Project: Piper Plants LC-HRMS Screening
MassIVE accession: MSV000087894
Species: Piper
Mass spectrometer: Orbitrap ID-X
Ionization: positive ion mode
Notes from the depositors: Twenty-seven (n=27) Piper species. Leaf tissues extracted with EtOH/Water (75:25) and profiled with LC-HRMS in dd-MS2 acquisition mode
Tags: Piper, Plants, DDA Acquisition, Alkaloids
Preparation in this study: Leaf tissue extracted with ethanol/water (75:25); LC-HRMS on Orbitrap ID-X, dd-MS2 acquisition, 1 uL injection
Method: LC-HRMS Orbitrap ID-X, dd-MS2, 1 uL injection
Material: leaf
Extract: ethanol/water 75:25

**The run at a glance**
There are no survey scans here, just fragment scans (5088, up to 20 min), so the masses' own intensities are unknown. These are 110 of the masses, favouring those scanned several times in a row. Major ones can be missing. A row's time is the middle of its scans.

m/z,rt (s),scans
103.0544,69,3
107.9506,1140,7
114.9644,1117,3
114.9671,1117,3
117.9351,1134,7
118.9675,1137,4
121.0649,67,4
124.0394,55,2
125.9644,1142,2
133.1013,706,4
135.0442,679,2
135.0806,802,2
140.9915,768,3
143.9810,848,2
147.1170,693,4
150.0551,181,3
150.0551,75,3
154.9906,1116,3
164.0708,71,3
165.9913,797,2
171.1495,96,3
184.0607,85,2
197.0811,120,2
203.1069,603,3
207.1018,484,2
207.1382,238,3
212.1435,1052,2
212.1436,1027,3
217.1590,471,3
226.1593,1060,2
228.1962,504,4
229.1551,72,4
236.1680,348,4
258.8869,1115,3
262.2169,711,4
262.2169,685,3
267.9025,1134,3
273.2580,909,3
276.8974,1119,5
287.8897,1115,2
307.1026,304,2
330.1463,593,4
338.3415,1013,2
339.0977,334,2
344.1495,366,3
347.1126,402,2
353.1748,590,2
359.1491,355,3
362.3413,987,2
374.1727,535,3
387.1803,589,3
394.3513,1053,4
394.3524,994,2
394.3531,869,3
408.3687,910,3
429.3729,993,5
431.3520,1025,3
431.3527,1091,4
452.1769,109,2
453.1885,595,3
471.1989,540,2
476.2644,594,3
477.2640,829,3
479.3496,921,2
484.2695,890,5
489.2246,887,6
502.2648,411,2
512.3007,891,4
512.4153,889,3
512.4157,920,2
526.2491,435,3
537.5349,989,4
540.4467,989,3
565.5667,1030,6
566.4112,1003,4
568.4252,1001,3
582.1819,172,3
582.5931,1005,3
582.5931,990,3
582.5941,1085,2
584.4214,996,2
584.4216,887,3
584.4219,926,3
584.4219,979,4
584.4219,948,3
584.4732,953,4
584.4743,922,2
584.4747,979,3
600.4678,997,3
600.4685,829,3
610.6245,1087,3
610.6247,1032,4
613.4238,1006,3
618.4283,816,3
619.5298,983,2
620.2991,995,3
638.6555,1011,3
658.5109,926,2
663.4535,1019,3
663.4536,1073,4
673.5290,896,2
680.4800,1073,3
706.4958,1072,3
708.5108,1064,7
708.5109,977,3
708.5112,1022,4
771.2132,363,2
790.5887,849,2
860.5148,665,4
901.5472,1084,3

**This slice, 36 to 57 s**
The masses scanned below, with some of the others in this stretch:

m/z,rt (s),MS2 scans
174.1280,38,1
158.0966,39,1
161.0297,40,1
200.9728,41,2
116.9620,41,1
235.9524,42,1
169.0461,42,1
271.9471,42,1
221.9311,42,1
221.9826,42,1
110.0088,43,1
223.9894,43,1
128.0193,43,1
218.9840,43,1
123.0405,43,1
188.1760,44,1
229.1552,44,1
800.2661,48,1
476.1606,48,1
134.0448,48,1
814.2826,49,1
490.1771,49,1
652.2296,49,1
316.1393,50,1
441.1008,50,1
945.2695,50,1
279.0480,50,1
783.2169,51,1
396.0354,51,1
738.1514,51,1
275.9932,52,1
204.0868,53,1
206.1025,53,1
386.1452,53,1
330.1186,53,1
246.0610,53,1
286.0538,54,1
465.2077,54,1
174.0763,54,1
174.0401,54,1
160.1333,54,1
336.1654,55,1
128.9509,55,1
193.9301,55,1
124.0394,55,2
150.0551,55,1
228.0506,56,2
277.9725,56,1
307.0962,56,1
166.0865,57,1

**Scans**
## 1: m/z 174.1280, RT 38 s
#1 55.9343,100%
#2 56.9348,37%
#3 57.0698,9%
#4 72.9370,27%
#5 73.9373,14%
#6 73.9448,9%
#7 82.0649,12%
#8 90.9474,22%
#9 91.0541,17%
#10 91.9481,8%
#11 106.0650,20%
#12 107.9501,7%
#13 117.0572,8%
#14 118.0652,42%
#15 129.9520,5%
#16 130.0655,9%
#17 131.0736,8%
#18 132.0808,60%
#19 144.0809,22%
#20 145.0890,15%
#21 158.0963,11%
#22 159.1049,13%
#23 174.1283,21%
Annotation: Ion C12H16N+, likely [M+H]+ of C12H15N; structure open.
Ranked candidates for C12H15N [M+H]+: 2,2,4-Trimethyl-1,2-dihydroquinoline, CC1=CC(C)(C)Nc2ccccc21: 0.45; 2,2,3-trimethyl-1H-quinoline, CC1=Cc2ccccc2NC1(C)C: 0.06; other: 0.49
Assigned peaks: 174.1283 C12H16N+ precursor; 159.1049 C11H13N+•; 158.0963 C11H12N+ (loss of CH4); 145.0890 C10H11N+•; 144.0809 C10H10N+ (loss of C2H6); 132.0808 C9H10N+ (loss of C3H6); 130.0655 C9H8N+ (loss of C3H8); 118.0652 C8H8N+ (loss of C4H8); 106.0650 C7H8N+ (loss of C5H8); 91.0541 C7H7+ (loss of C5H9N); 82.0649 C5H8N+ (loss of C7H8); 57.0698 C4H9+ (loss of C8H7N)

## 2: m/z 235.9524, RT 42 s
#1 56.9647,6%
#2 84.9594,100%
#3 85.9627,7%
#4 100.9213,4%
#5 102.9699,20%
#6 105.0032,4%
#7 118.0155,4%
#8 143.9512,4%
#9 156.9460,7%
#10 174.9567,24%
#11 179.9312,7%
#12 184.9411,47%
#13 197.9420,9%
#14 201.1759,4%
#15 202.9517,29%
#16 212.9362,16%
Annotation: Likely inorganic or metal-containing ion.

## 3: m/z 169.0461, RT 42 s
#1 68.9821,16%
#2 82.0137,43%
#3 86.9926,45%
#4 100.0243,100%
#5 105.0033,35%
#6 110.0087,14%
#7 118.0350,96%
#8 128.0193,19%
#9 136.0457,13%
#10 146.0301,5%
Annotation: Probably not a sample metabolite as such: magnesium adduct ion, MgC5H9N2O3+.

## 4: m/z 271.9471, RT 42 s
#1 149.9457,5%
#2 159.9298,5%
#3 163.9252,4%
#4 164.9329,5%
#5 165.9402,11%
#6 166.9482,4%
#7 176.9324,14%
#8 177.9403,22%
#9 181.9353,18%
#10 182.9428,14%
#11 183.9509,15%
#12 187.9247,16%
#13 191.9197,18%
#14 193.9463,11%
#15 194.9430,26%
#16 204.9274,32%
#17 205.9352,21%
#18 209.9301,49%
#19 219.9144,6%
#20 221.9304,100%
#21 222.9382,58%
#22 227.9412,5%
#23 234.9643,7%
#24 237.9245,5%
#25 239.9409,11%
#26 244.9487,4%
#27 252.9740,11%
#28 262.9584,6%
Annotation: Likely inorganic or metal-containing ion.

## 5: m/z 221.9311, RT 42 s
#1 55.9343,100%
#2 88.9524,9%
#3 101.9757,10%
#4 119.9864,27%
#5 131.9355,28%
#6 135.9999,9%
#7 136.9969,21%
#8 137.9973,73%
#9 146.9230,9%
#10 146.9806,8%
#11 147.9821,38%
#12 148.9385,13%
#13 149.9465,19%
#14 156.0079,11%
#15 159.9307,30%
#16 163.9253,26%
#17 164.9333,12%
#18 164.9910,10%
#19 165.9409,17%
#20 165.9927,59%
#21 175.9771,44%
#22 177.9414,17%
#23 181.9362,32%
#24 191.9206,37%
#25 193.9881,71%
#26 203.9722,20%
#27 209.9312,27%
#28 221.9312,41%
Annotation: Likely inorganic or metal-containing ion.

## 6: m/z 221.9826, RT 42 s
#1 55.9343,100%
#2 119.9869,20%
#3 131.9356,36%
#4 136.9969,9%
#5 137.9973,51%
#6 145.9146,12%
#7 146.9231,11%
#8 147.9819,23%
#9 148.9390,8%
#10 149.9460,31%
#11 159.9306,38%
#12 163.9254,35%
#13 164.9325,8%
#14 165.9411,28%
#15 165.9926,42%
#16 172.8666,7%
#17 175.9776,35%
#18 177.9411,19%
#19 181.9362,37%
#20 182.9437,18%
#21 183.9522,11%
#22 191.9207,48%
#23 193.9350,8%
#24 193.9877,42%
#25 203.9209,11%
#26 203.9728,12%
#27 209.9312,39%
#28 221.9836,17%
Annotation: Likely inorganic or metal-containing ion.

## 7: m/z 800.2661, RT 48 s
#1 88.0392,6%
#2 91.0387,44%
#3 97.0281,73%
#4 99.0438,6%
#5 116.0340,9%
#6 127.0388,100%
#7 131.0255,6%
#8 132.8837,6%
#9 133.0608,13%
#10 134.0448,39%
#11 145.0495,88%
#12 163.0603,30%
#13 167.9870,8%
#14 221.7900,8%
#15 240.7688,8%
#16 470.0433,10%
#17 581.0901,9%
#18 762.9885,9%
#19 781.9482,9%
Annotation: Low-mass fragments fit 163.0603 C6H11O5+, 145.0495 C6H9O4+, 127.0388 C6H7O3+, 116.0340 C4H6NO3+, 99.0438 C5H7O2+, 97.0281 C5H5O2+, 91.0387 C3H7O3+, 88.0392 C3H6NO2+. Often a marker: 163.0603 (hexose oxonium); isomers are possible. No formula scored well. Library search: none.

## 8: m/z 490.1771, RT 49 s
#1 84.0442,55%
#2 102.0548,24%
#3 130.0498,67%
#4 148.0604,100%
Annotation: Probably not a sample metabolite as such: magnesium adduct ion, MgC17H30N4O11+.

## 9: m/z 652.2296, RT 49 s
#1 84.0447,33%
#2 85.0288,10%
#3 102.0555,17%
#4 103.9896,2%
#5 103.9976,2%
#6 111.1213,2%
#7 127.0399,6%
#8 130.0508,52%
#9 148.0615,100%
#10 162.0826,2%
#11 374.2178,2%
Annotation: Low-mass fragments fit 148.0615 C6H6N5+, 85.0288 C4H5O2+, 84.0447 C4H6NO+. Often a marker: 84.0447 (glutamate or glutamine fragment); isomers are possible. No formula scored well. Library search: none.

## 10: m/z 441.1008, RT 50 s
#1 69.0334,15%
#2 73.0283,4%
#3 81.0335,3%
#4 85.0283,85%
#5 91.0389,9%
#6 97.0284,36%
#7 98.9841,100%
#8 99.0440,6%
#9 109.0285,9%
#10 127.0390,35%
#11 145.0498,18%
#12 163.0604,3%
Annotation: Ion C12H26O15P+, likely [M+H]+ of C12H25O15P; structure open.
Assigned peaks: 145.0498 C6H9O4+; 127.0390 C6H7O3+; 109.0285 C6H5O2+; 99.0440 C5H7O2+; 98.9841 H4O4P+; 97.0284 C5H5O2+; 91.0389 C3H7O3+; 85.0283 C4H5O2+; 69.0334 C4H5O+

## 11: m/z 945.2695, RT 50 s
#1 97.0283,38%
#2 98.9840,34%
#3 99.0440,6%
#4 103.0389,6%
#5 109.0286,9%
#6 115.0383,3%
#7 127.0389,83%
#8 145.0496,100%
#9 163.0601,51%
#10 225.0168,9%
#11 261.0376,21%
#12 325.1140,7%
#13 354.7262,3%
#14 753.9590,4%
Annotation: Low-mass fragments fit 163.0601 C6H11O5+, 145.0496 C6H9O4+, 127.0389 C6H7O3+, 109.0286 C6H5O2+, 103.0389 C4H7O3+, 99.0440 C5H7O2+, 97.0283 C5H5O2+. Often a marker: 163.0601 (hexose oxonium); isomers are possible. No formula scored well. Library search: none.

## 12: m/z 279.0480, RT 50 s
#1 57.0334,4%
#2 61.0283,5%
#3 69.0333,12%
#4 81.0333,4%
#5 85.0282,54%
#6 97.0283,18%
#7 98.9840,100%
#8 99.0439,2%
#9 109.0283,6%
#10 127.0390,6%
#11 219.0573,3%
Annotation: [M+H]+ of C6H15O10P; best candidate, uncertain: O=P(O)(O)OC(O)C(O)C(O)C(O)C(O)CO. Class: Organic phosphoric acids and derivatives.
Ranked candidates for C6H15O10P [M+H]+: O=P(O)(O)OC(O)C(O)C(O)C(O)C(O)CO: 0.54; other: 0.46
Assigned peaks: 127.0390 C6H7O3+; 109.0283 C6H5O2+; 98.9840 H4O4P+ (loss of C6H12O6); 97.0283 C5H5O2+; 85.0282 C4H5O2+; 69.0333 C4H5O+; 61.0283 C2H5O2+; 57.0334 C3H5O+

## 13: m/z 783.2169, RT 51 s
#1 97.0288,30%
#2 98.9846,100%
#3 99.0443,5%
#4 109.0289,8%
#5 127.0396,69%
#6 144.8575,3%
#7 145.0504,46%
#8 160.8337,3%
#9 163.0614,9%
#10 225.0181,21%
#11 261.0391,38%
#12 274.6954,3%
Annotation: Low-mass fragments fit 145.0504 C7H5N4+, 97.0288 C5H5O2+. No formula scored well. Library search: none.

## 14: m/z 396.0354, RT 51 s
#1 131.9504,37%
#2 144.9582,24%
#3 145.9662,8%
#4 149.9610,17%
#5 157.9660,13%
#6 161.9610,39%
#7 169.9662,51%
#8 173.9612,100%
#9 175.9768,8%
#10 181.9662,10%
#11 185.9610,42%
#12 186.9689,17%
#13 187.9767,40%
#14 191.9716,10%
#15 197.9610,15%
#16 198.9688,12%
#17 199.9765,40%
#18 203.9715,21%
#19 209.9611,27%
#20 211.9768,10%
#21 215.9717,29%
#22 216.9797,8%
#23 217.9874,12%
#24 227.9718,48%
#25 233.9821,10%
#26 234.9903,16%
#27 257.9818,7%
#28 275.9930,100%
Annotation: Likely inorganic or metal-containing ion.

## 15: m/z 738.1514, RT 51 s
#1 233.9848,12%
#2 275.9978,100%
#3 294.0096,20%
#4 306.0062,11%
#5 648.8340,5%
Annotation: Candidate ion formulas, none certain: C31H32NO20+ 0.52. Under C31H32NO20+: assigned ions: 294.0096 C8H8NO11+, 275.9978 C8H6NO10+. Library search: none.

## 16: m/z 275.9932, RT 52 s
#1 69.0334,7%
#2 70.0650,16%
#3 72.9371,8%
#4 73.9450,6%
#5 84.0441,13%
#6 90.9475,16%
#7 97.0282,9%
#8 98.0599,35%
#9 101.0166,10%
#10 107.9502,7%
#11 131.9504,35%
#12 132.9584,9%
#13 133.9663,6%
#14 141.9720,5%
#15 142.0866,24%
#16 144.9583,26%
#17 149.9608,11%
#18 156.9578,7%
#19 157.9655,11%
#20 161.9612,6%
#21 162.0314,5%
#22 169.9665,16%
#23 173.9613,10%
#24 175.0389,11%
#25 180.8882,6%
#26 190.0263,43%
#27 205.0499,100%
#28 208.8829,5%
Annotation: Probably not a sample metabolite as such: iron adduct ion, FeC9H11NO4Na+.

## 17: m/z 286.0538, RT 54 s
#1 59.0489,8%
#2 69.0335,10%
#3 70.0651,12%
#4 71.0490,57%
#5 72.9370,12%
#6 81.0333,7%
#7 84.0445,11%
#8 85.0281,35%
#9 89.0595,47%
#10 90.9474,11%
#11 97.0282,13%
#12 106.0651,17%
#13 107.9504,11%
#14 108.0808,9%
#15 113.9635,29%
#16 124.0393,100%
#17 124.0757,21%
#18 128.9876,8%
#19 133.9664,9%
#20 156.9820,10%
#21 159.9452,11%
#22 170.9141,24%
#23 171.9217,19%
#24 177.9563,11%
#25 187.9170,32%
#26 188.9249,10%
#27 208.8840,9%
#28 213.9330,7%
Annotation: Ion formula probably C9H13NNaO8+. The call may need more than this one scan.
Assigned peaks: 124.0757 C7H10NO+ (loss of C2H3NaO7); 124.0393 C6H6NO2+ (loss of C3H7NaO6); 106.0651 C7H8N+ (loss of C2H5NaO8); 97.0282 C5H5O2+ (loss of C4H8NNaO6); 89.0595 C4H9O2+ (loss of C5H4NNaO6); 85.0281 C4H5O2+; 84.0445 C4H6NO+; 81.0333 C5H5O+; 71.0490 C4H7O+; 70.0651 C4H8N+; 69.0335 C4H5O+; 59.0489 C3H7O+

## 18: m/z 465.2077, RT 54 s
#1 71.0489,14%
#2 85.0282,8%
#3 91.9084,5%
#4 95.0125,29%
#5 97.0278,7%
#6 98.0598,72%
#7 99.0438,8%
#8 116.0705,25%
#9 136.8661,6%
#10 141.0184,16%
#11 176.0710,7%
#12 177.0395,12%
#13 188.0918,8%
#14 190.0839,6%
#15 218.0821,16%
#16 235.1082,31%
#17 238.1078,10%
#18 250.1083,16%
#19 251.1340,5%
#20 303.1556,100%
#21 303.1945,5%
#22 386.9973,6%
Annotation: Tentatively COC1=C(NC(CCC(N)=O)COC2OC(CO)C(O)C(O)C2O)CC(O)(CO)CC1=O or a related isomer (C19H32N2O11, [M+H]+).
Ranked candidates for C19H32N2O11 [M+H]+: COC1=C(NC(CCC(N)=O)COC2OC(CO)C(O)C(O)C2O)CC(O)(CO)CC1=O: 0.26; COC1=C(NC(CCC(N)=O)COC2C(CO)OC(O)C(O)C2O)CC(O)(CO)CC1=O: 0.13; other: 0.61
Assigned peaks: 303.1556 C13H23N2O6+ (loss of C6H10O5); 238.1078 C12H16NO4+; 235.1082 C12H15N2O3+; 188.0918 C8H14NO4+; 177.0395 C6H9O6+; 176.0710 C10H10NO2+; 141.0184 C6H5O4+; 116.0705 C5H10NO2+; 99.0438 C5H7O2+; 98.0598 C5H8NO+; 97.0278 C5H5O2+; 95.0125 C5H3O2+; 85.0282 C4H5O2+; 71.0489 C4H7O+

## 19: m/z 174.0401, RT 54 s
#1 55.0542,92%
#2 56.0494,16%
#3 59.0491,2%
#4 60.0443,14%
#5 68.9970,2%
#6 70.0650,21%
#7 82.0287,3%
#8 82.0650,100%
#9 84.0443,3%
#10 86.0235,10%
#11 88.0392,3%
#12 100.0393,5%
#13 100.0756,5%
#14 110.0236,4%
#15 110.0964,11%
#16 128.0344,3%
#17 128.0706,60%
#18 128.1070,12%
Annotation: Ion formula probably C6H8NO5+.
Ranked candidates for C6H9NO6 [M+H-H2O]+: 2-amino-3-(2-carboxyacetyl)oxypropanoic acid, NC(COC(=O)CC(=O)O)C(=O)O: 0.15; O=C(O)CC(=O)NC(CO)C(=O)O (in silico): 0.07; other: 0.78
Assigned peaks: 100.0393 C4H6NO2+ (loss of C2H2O3); 86.0235 C3H4NO2+ (loss of C3H4O3); 60.0443 C2H6NO+ (loss of C4H2O4); 56.0494 C3H6N+ (loss of C3H2O5); 55.0542 C4H7+ (loss of C2HNO5)

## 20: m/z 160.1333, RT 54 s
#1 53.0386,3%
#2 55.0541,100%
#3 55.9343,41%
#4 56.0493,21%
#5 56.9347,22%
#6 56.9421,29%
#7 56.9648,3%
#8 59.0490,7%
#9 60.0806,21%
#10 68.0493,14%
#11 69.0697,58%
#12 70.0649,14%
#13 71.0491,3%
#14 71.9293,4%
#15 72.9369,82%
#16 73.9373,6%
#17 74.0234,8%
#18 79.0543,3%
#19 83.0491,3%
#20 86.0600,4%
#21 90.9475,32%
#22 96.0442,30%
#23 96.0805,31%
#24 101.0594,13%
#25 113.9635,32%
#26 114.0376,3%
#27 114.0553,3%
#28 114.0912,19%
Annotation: Composition C8H18NO2+; not identified further.
Assigned peaks: 114.0912 C6H12NO+ (loss of C2H6O); 101.0594 C5H9O2+ (loss of C3H9N); 96.0805 C6H10N+; 74.0234 C2H4NO2+ (loss of C6H14); 70.0649 C4H8N+ (loss of C4H10O2); 69.0697 C5H9+ (loss of C3H9NO2); 68.0493 C4H6N+; 60.0806 C3H10N+ (loss of C5H8O2); 59.0490 C3H7O+ (loss of C5H11NO); 56.0493 C3H6N+ (loss of C5H12O2); 55.0541 C4H7+ (loss of C4H11NO2)

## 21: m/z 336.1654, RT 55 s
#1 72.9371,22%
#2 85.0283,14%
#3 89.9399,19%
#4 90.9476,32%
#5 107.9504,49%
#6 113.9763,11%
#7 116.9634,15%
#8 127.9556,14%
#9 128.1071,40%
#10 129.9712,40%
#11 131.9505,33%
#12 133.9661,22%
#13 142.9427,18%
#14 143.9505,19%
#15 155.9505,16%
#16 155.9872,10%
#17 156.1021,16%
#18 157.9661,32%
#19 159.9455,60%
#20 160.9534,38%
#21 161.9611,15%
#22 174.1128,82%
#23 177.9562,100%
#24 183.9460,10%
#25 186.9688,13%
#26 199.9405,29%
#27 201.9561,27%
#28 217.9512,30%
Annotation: Neutral losses: C6H10O5 to 174.1128, C6H12O6 to 156.1021. Low-mass fragments fit 174.1128 C8H16NO3+, 156.1021 C8H14NO2+, 128.1071 C7H14NO+, 85.0283 C4H5O2+. No formula scored well. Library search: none.

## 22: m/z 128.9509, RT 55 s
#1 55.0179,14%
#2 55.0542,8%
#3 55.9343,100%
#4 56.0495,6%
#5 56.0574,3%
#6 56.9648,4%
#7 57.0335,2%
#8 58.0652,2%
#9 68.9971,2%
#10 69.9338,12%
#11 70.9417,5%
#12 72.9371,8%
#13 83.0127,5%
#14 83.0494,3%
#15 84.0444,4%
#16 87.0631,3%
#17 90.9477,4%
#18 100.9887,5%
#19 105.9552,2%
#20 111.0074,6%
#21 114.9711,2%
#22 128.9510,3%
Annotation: Probably not a sample metabolite as such: iron adduct ion, FeC2H3NO2+.

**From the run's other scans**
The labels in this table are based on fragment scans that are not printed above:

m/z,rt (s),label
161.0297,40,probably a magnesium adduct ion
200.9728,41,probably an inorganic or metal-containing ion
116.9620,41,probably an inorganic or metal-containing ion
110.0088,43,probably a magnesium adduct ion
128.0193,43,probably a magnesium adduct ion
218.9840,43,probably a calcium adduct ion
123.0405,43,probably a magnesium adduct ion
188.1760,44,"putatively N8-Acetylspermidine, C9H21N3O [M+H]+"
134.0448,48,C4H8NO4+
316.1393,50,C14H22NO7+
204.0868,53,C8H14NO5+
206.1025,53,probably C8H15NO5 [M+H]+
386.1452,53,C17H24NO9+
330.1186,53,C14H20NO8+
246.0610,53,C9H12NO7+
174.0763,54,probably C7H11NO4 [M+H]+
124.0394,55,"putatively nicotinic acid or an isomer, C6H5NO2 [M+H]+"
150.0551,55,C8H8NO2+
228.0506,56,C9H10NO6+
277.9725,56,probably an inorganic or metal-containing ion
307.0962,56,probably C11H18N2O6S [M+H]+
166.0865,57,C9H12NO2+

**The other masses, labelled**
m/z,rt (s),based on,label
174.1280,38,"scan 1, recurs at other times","probably C12H15N [M+H]+ (perhaps background, or a peak's tail)"
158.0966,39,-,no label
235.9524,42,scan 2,probably an inorganic or metal-containing ion
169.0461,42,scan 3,probably a magnesium adduct ion
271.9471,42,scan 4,probably an inorganic or metal-containing ion
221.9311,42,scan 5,probably an inorganic or metal-containing ion
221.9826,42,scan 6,probably an inorganic or metal-containing ion
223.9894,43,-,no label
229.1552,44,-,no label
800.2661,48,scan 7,no label
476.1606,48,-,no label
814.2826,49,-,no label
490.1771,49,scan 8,probably a magnesium adduct ion
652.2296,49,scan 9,no label
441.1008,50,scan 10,probably C12H25O15P [M+H]+
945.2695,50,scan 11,no label
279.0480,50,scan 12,"tentatively O=P(O)(O)OC(O)C(O)C(O)C(O)C(O)CO, C6H15O10P [M+H]+"
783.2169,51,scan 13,no label
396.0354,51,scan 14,probably an inorganic or metal-containing ion
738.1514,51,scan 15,no label
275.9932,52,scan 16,probably an iron adduct ion
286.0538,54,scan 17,tentatively C9H13NNaO8+
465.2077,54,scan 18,"tentatively COC1=C(NC(CCC(N)=O)COC2OC(CO)C(O)C(O)C2O)CC(O)(CO)CC1=O or an isomer, C19H32N2O11 [M+H]+"
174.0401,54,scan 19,tentatively C6H8NO5+
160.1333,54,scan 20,C8H18NO2+
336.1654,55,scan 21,no label
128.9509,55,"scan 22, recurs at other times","probably an iron adduct ion (perhaps background, or a peak's tail)"
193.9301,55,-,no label